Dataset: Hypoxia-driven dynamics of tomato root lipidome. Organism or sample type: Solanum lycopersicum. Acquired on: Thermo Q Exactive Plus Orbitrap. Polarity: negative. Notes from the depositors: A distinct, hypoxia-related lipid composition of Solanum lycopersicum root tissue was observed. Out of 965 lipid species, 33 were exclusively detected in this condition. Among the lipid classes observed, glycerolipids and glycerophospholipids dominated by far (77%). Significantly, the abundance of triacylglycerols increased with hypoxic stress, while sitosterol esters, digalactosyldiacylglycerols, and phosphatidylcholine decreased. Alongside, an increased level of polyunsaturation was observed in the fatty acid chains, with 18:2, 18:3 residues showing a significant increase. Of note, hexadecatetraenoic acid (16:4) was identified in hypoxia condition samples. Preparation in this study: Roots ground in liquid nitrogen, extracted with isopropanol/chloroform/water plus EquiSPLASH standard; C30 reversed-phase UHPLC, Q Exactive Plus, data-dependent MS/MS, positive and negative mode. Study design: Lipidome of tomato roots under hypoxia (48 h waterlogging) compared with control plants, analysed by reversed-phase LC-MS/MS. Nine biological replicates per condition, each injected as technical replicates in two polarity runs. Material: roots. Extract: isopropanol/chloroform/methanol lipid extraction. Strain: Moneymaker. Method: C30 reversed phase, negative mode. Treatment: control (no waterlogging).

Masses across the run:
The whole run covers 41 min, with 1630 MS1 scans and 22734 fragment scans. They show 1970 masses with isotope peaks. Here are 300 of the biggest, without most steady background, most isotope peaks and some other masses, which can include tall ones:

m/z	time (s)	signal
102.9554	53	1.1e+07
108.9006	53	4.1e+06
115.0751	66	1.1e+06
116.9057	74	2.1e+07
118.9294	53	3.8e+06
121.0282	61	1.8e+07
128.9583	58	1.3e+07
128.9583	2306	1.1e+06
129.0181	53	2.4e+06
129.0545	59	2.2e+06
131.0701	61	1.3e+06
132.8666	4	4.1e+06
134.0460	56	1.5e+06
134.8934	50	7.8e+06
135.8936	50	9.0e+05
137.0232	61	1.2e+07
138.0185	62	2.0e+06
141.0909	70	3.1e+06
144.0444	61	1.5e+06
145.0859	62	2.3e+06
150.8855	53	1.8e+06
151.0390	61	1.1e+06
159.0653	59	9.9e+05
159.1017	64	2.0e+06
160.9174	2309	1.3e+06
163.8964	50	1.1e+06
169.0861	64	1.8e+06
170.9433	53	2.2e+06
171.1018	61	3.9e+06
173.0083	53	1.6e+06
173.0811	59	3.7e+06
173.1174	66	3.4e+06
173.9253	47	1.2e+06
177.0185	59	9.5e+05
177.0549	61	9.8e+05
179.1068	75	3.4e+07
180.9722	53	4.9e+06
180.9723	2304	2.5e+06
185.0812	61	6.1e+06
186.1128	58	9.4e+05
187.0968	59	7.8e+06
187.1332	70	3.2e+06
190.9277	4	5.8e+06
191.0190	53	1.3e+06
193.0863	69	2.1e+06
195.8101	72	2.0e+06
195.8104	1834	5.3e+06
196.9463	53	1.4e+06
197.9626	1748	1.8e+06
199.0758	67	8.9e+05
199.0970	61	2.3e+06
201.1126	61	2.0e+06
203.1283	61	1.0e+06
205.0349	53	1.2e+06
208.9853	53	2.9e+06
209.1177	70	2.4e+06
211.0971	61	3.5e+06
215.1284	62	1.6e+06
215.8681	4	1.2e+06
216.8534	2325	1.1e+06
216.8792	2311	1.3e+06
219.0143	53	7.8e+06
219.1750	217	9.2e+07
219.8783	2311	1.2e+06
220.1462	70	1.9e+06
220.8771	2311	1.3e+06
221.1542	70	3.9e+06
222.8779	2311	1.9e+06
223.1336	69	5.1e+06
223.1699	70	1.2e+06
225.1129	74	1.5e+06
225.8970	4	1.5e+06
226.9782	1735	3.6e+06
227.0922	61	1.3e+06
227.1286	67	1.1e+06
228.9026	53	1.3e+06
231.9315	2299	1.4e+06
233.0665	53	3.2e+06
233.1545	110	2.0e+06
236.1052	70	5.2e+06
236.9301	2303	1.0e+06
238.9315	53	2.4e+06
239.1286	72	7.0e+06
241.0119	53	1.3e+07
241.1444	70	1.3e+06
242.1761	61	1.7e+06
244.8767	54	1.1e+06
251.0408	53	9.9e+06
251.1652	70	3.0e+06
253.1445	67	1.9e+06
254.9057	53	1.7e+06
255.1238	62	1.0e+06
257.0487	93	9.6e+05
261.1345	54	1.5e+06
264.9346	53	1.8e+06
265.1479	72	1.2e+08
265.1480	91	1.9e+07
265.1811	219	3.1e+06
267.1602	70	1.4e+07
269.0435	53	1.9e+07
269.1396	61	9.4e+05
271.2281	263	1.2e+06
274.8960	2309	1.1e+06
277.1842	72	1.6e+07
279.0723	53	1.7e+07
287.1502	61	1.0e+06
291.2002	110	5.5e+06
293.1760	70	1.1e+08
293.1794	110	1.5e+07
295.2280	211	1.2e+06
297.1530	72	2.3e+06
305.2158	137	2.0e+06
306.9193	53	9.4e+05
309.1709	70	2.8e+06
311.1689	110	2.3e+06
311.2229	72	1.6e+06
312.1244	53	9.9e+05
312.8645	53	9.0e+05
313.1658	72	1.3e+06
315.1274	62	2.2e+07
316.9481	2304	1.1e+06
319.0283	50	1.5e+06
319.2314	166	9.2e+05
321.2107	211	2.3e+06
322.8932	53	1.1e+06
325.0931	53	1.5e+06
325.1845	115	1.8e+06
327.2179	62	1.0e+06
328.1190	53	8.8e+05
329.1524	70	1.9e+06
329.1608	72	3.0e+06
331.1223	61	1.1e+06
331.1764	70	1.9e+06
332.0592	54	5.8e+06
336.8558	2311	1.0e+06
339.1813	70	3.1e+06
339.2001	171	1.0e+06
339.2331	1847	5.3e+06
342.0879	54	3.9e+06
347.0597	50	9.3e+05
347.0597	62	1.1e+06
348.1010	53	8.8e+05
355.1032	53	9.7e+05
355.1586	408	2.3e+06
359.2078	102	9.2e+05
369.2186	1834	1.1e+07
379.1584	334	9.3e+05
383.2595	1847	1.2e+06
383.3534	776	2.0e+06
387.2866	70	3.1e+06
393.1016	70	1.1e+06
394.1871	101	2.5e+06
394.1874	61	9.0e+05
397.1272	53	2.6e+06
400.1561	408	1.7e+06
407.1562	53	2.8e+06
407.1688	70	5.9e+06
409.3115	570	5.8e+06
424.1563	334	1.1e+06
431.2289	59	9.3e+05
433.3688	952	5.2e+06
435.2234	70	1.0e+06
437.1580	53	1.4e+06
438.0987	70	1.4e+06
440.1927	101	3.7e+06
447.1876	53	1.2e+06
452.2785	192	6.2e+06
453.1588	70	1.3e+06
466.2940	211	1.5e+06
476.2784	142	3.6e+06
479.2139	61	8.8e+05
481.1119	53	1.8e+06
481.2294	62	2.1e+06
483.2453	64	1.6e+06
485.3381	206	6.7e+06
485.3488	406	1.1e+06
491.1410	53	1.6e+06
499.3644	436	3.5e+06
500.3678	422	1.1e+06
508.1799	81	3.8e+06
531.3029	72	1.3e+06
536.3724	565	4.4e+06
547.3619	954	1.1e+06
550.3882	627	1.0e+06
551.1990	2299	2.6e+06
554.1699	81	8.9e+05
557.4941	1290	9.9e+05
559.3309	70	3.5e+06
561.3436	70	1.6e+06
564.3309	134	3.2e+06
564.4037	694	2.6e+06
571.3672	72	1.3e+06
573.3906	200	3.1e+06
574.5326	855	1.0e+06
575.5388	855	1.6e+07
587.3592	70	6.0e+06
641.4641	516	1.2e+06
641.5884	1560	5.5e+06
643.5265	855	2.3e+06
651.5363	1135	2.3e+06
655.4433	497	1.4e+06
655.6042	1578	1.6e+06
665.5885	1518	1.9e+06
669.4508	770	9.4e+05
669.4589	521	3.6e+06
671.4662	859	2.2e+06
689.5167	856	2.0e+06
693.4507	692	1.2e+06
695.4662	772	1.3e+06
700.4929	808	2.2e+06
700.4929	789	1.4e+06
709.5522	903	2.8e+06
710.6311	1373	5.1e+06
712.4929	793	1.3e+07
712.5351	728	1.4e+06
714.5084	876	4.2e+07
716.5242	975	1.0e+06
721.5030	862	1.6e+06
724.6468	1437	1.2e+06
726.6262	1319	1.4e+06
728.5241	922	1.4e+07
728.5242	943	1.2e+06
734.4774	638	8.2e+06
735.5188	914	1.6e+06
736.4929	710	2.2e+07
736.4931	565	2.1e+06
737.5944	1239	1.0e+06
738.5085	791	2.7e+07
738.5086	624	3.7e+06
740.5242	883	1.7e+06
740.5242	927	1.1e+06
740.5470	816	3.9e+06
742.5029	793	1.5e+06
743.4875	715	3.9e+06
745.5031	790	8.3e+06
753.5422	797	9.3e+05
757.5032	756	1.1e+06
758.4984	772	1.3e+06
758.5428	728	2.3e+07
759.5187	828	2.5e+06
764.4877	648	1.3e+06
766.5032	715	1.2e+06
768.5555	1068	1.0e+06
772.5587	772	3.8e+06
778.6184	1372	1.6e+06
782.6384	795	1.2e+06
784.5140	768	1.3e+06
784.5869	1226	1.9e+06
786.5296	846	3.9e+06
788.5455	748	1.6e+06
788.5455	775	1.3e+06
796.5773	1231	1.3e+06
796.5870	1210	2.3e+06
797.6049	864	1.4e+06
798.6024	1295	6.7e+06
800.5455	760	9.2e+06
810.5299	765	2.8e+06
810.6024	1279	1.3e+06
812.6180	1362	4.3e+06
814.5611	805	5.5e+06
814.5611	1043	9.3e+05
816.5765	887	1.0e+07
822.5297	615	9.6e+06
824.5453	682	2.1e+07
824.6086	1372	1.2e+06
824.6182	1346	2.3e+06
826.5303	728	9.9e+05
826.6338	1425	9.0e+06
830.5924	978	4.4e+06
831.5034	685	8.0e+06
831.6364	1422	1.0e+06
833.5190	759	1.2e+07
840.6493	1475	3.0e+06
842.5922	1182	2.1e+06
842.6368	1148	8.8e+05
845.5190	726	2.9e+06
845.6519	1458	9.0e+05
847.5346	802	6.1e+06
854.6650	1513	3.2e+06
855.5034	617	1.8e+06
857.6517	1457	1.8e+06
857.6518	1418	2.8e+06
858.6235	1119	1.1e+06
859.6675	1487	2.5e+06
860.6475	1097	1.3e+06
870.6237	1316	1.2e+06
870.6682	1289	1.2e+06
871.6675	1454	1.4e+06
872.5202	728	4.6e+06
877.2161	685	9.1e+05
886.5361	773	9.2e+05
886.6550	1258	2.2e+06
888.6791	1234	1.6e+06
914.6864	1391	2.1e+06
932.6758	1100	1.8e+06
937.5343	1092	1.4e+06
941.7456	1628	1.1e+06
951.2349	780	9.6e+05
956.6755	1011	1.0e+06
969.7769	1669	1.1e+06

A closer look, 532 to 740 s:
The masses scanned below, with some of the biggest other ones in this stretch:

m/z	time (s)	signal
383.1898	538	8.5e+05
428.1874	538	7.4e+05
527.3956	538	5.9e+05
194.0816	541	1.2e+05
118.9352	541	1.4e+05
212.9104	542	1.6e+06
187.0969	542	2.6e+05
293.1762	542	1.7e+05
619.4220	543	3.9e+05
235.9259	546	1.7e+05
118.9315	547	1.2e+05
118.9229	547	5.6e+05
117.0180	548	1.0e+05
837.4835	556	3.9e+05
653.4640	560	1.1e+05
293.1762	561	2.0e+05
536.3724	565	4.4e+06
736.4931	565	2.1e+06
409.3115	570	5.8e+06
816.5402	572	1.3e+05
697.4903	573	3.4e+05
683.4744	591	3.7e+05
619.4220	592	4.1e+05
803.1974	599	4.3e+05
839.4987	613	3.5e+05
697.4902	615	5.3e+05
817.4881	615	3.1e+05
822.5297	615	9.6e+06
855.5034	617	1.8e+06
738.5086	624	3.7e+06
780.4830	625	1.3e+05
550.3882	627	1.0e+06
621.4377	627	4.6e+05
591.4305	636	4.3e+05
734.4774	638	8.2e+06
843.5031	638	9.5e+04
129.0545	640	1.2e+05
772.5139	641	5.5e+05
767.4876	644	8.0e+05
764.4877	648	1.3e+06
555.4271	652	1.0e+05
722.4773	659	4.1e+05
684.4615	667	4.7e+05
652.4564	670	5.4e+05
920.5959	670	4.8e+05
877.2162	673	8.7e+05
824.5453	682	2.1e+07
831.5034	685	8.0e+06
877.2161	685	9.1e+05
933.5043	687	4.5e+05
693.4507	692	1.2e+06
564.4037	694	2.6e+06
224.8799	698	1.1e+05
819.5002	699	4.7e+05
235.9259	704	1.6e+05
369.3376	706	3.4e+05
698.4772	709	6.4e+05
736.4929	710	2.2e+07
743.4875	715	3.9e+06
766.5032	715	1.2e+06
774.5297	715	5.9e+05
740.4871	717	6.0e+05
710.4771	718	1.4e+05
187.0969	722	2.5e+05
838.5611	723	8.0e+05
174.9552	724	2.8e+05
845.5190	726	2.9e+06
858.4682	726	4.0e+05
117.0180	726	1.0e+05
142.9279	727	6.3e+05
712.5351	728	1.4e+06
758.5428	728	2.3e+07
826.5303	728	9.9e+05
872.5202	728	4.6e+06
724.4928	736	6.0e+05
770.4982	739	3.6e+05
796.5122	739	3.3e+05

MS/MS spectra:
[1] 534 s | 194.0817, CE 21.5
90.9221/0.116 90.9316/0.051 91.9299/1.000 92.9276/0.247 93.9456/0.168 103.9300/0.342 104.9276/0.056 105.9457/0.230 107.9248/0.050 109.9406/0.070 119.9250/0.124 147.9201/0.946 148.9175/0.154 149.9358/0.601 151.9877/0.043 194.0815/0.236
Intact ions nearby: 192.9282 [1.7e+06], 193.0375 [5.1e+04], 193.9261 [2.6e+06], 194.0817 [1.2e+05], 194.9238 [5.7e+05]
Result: Reads as inorganic or metal-containing ion. The spectrum may be mixed.

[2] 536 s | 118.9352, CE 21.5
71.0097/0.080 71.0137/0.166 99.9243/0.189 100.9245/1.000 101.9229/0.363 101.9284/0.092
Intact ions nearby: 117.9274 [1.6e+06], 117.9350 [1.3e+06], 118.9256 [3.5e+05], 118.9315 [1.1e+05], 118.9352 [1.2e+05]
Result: Reads as inorganic or metal-containing ion. This scan alone may not settle the call. The spectrum may be mixed.

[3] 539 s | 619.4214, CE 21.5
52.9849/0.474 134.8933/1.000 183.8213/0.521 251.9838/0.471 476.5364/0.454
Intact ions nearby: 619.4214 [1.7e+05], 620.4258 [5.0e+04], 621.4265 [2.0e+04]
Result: Ion formula probably C36H59O8-. This scan alone may not settle the call. Some main peaks are unassigned, so the spectrum may be mixed.

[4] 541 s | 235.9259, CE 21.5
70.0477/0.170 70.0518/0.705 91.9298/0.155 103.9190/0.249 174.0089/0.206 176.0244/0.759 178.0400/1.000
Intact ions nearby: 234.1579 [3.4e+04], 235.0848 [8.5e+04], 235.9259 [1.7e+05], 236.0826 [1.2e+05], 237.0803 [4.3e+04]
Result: Reads as inorganic or metal-containing ion. This scan alone may not settle the call.

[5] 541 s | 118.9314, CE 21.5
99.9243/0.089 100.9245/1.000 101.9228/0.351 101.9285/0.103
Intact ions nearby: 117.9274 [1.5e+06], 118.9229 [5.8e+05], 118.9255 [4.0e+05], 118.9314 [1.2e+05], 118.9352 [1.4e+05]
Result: Reads as inorganic or metal-containing ion. The spectrum may be mixed.

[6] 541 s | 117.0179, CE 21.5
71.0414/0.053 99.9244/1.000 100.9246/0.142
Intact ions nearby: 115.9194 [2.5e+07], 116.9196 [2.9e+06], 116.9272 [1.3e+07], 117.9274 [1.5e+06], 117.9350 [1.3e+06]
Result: Reads as inorganic or metal-containing ion. The spectrum may be mixed.

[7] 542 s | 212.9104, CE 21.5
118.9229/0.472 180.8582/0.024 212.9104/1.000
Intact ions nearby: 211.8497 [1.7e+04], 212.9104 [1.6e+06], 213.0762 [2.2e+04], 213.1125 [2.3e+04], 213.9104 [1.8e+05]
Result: Reads as inorganic or metal-containing ion.

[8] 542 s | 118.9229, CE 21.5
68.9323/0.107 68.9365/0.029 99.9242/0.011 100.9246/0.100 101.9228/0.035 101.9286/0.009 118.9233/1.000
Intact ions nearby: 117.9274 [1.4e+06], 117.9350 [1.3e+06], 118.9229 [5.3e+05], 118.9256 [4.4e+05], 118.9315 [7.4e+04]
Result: Reads as inorganic or metal-containing ion. The spectrum may be mixed.

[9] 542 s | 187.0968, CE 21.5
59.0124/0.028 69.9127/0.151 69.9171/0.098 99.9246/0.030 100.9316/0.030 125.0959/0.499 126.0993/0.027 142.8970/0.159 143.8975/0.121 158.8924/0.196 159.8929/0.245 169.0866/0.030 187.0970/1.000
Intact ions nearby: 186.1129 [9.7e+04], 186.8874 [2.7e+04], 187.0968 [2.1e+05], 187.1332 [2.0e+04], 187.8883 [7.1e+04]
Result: Reads as inorganic or metal-containing ion. This scan alone may not settle the call.

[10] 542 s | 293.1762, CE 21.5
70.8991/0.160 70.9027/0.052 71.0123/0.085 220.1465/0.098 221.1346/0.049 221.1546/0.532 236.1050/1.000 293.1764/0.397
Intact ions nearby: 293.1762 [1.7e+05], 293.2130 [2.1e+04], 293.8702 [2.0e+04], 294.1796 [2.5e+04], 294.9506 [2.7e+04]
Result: Likely formula C17H26O4 ([M-H]-, ion C17H25O4-).
Annotated peaks: 221.1346 C17H17-; 221.1546 C14H21O2- (C3H4O2 lost); 236.1050 C13H16O4-•; 293.1764 precursor
Chance of each structure for C17H26O4 [M-H]-: CC(C)(C)C1=CC(O)(CCC(=O)O)C=C(C(C)(C)C)C1=O (37%); CCOC(=O)C1=CC(O)(C(C)(C)C)C(=O)C(C(C)(C)C)=C1 (4%); (3,5-ditert-butyl-4-hydroxyphenyl) 3-hydroxypropanoate, CC(C)(C)c1cc(OC(=O)CCO)cc(C(C)(C)C)c1O (4%); not listed (55%)

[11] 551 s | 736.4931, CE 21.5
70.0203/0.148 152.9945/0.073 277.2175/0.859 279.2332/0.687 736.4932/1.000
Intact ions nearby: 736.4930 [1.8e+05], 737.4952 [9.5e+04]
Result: Likely formula C41H72NO8P ([M-H]-, ion C41H71NO8P-).
Annotated peaks: 277.2175 C18H29O2-; 279.2332 C18H31O2-; 736.4932 precursor

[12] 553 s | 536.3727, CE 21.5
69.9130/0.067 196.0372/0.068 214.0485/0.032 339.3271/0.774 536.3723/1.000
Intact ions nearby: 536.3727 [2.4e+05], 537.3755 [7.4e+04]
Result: lysophosphatidylethanolamine; LPE 22:0; C27H56NO7P; [M-H]-. The spectrum gives chain length, not branching or attachment site.
Annotated peaks: 196.0372 C5H11NO5P-; 214.0485 C5H13NO6P-; 339.3271 C22H43O2- (C5H12NO5P lost); 536.3723 precursor

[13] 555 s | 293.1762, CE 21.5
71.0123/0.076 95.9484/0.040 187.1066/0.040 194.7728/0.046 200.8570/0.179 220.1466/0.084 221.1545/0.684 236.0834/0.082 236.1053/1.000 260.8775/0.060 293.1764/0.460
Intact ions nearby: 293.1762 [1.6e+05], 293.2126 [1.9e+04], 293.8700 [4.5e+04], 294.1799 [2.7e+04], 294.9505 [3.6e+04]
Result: Likely formula C17H26O4 ([M-H]-, ion C17H25O4-).
Annotated peaks: 221.1545 C14H21O2- (C3H4O2 lost); 236.1053 C13H16O4-•; 293.1764 precursor
Chance of each structure for C17H26O4 [M-H]-: CC(C)(C)C1=CC(O)(CCC(=O)O)C=C(C(C)(C)C)C1=O (36%); CCOC(=O)C1=CC(O)(C(C)(C)C)C(=O)C(C(C)(C)C)=C1 (4%); (3,5-ditert-butyl-4-hydroxyphenyl) 3-hydroxypropanoate, CC(C)(C)c1cc(OC(=O)CCO)cc(C(C)(C)C)c1O (4%); not listed (56%)

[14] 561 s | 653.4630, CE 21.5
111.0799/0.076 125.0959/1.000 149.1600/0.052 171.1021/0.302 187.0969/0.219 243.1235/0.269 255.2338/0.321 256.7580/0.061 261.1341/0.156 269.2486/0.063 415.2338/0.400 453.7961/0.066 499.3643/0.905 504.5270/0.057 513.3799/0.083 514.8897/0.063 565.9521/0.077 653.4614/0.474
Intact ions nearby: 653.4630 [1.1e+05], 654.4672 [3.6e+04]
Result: The ion is C37H65O9-.
Annotated peaks: 171.1021 C9H15O3-; 187.0969 C9H15O4-; 243.1235 C12H19O5-; 255.2338 C16H31O2-; 261.1341 C12H21O6-; 269.2486 C17H33O2-; 415.2338 C21H35O8-; 499.3643 C28H51O7- (C9H14O2 lost); 513.3799 C29H53O7- (C8H12O2 lost); 653.4614 precursor

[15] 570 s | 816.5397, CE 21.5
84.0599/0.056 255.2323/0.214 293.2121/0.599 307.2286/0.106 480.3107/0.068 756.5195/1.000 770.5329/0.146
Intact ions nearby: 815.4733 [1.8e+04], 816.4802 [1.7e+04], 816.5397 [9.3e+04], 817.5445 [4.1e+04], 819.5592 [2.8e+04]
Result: The ion is C43H79NO11P-. Class: Glycerophospholipids.
Annotated peaks: 255.2323 C16H31O2-; 293.2121 C18H29O3-; 307.2286 C19H31O3-; 480.3107 C23H47NO7P-; 756.5195 C41H75NO9P- (C2H4O2 lost); 770.5329 C42H77NO9P- (CH2O2 lost)

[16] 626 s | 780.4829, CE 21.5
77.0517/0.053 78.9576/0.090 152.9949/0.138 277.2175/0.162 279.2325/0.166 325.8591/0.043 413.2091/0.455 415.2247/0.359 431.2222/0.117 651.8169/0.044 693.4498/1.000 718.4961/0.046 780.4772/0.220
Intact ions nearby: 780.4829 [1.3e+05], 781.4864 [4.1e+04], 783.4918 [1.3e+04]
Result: The ion is C42H71NO10P-.
Annotated peaks: 152.9949 C3H6O5P-; 277.2175 C18H29O2-; 279.2325 C18H31O2-; 413.2091 C21H34O6P-; 415.2247 C21H36O6P-; 431.2222 C24H34NO4P-•; 693.4498 C39H66O8P- (C3H5NO2 lost); 780.4772 precursor

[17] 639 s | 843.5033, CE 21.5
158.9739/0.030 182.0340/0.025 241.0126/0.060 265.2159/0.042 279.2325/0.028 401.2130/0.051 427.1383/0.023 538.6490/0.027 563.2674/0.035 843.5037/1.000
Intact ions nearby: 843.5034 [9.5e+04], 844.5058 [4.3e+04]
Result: Lipid: PI 17:2_18:2 (C44H77O13P, [M-H]-).
Annotated peaks: 241.0126 C6H10O8P-; 279.2325 C18H31O2-; 401.2130 C27H29O3-; 427.1383 C16H28O11P-; 843.5037 precursor

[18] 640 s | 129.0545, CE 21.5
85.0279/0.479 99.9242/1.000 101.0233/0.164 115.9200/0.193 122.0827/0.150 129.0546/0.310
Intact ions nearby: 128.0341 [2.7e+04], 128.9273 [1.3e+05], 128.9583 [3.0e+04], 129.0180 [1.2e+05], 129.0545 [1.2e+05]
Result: No confident match or formula. The spectrum may be mixed.

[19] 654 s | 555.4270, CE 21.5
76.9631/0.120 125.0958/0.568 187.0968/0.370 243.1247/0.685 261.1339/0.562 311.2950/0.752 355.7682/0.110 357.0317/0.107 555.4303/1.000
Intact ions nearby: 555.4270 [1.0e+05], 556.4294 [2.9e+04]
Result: Ranked ion formulas (unconfirmed): C26H60N4O6P-, score 0.32.

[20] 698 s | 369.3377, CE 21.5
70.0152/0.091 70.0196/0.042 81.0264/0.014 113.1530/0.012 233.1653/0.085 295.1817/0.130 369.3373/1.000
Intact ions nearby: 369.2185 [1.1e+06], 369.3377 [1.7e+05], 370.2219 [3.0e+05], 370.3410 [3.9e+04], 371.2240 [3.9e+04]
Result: The ion is C23H45O3-. This scan alone may not settle the call. The spectrum may be mixed.

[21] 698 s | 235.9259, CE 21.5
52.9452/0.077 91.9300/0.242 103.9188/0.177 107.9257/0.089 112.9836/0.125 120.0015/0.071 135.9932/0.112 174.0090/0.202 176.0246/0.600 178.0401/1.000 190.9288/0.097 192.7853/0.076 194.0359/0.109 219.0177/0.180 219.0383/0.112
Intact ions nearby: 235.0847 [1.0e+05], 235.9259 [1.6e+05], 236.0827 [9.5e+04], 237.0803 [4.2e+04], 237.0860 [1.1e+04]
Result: Reads as inorganic or metal-containing ion. This scan alone may not settle the call.

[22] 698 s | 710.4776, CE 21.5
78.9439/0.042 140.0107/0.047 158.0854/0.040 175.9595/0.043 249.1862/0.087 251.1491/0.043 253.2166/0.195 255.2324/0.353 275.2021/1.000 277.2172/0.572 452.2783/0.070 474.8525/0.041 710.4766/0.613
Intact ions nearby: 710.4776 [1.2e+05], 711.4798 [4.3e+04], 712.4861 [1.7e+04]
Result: Fragments are those of a phosphatidylethanolamine. Mass fits PE 34:4, C39H70NO8P, as [M-H]-. Sum composition; the individual chains are not resolved.
Annotated peaks: 249.1862 C16H25O2-; 253.2166 C16H29O2-; 255.2324 C16H31O2-; 275.2021 C18H27O2-; 277.2172 C18H29O2-; 452.2783 C21H43NO7P-; 710.4766 precursor

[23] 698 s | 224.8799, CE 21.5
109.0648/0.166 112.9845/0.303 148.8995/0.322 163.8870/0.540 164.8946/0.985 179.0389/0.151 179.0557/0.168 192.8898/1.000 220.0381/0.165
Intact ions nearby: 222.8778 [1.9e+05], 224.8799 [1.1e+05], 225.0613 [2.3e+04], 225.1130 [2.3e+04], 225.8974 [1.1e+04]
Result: Reads as inorganic or metal-containing ion.

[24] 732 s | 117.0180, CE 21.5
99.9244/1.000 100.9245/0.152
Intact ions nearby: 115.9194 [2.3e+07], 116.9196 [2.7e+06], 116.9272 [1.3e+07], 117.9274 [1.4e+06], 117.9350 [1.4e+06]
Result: Reads as inorganic or metal-containing ion. This scan alone may not settle the call. The spectrum may be mixed.

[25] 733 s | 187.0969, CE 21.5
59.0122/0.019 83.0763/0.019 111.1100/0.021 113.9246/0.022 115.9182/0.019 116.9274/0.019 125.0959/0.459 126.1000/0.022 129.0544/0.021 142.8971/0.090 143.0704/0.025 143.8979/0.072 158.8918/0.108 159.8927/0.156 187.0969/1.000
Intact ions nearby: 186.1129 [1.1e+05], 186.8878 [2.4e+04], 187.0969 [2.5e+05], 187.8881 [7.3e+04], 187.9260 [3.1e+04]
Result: Reads as inorganic or metal-containing ion. This scan alone may not settle the call.

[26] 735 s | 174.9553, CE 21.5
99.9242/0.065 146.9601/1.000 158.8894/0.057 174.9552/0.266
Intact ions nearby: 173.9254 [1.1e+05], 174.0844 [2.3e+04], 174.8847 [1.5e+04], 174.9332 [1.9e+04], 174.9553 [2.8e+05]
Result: Reads as inorganic or metal-containing ion.

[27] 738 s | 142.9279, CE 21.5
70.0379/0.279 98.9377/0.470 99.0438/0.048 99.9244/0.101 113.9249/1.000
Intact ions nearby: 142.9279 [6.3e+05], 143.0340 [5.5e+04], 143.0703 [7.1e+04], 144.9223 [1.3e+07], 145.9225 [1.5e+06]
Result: Reads as inorganic or metal-containing ion.

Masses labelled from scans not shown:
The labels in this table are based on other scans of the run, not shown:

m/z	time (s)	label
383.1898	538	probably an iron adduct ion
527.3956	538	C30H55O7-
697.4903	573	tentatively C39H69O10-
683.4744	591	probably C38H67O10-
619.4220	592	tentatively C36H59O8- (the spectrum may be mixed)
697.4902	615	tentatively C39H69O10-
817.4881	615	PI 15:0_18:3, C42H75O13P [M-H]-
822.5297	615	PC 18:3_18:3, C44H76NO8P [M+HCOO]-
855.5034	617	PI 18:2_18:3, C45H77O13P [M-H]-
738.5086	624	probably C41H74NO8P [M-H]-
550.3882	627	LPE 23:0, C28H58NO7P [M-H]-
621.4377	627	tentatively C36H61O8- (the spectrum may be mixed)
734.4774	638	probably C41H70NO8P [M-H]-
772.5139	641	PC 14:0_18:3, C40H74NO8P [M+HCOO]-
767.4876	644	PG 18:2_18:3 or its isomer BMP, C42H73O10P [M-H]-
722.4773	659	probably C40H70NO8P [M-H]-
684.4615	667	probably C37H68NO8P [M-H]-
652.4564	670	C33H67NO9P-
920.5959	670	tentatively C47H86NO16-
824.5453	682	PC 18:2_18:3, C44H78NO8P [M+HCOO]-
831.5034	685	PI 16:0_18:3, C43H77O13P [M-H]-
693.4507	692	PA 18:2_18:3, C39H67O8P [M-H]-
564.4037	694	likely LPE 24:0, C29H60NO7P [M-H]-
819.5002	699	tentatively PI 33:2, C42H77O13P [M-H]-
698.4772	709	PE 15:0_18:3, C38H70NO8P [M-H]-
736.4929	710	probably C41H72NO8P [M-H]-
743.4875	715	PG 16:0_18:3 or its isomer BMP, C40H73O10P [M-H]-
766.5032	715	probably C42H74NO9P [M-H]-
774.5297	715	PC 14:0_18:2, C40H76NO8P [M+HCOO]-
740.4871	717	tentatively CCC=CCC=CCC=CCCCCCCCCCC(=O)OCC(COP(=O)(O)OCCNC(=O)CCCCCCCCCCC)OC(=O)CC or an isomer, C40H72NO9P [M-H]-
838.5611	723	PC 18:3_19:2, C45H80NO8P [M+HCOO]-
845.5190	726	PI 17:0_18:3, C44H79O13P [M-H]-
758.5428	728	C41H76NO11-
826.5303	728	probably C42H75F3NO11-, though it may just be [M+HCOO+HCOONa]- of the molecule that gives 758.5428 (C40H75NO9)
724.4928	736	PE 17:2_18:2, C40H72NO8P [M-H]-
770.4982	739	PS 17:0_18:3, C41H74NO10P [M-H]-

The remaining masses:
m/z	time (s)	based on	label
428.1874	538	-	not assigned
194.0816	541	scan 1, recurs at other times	probably an inorganic or metal-containing ion (perhaps background, or a peak's tail)
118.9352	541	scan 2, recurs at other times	probably an inorganic or metal-containing ion (perhaps background, or a peak's tail)
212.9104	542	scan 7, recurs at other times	probably an inorganic or metal-containing ion (perhaps background, or a peak's tail)
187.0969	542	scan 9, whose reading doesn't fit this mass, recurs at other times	not assigned (perhaps background, or a peak's tail)
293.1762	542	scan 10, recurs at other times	probably C17H26O4 [M-H]- (perhaps background, or a peak's tail)
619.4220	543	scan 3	tentatively C36H59O8- (the spectrum may be mixed)
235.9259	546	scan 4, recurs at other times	probably an inorganic or metal-containing ion (perhaps background, or a peak's tail)
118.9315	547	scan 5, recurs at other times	probably an inorganic or metal-containing ion (perhaps background, or a peak's tail)
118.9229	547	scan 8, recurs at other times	probably an inorganic or metal-containing ion (perhaps background, or a peak's tail)
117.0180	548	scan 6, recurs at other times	probably an inorganic or metal-containing ion (perhaps background, or a peak's tail)
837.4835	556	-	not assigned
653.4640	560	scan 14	C37H65O9-
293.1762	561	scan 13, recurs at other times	probably C17H26O4 [M-H]- (perhaps background, or a peak's tail)
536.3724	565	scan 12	LPE 22:0, C27H56NO7P [M-H]-
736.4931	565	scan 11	probably C41H72NO8P [M-H]-
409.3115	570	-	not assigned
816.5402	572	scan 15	C43H79NO11P-
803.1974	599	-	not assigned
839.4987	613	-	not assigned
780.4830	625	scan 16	C42H71NO10P-
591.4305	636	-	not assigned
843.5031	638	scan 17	PI 17:2_18:2, C44H77O13P [M-H]-
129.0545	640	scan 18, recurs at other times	not assigned (perhaps background, or a peak's tail)
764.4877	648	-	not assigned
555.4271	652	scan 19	not assigned
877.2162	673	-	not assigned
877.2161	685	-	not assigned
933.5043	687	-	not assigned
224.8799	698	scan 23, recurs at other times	probably an inorganic or metal-containing ion (perhaps background, or a peak's tail)
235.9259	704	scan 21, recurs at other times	probably an inorganic or metal-containing ion (perhaps background, or a peak's tail)
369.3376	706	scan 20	probably C23H45O3- (the spectrum may be mixed)
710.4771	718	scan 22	PE 34:4, C39H70NO8P [M-H]-
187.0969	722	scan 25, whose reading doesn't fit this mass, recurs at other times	not assigned (perhaps background, or a peak's tail)
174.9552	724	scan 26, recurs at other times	probably an inorganic or metal-containing ion (perhaps background, or a peak's tail)
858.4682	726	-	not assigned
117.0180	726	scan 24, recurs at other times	probably an inorganic or metal-containing ion (perhaps background, or a peak's tail)
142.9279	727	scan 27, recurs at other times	probably an inorganic or metal-containing ion (perhaps background, or a peak's tail)
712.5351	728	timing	probably [M-H]- of the molecule that gives 758.5428 (C40H75NO9)
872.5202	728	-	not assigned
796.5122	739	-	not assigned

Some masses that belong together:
- At 728 s, 2 masses probably come from one molecule, C40H75NO9: 758.5428 [M+HCOO]- and 712.5351 [M-H]-.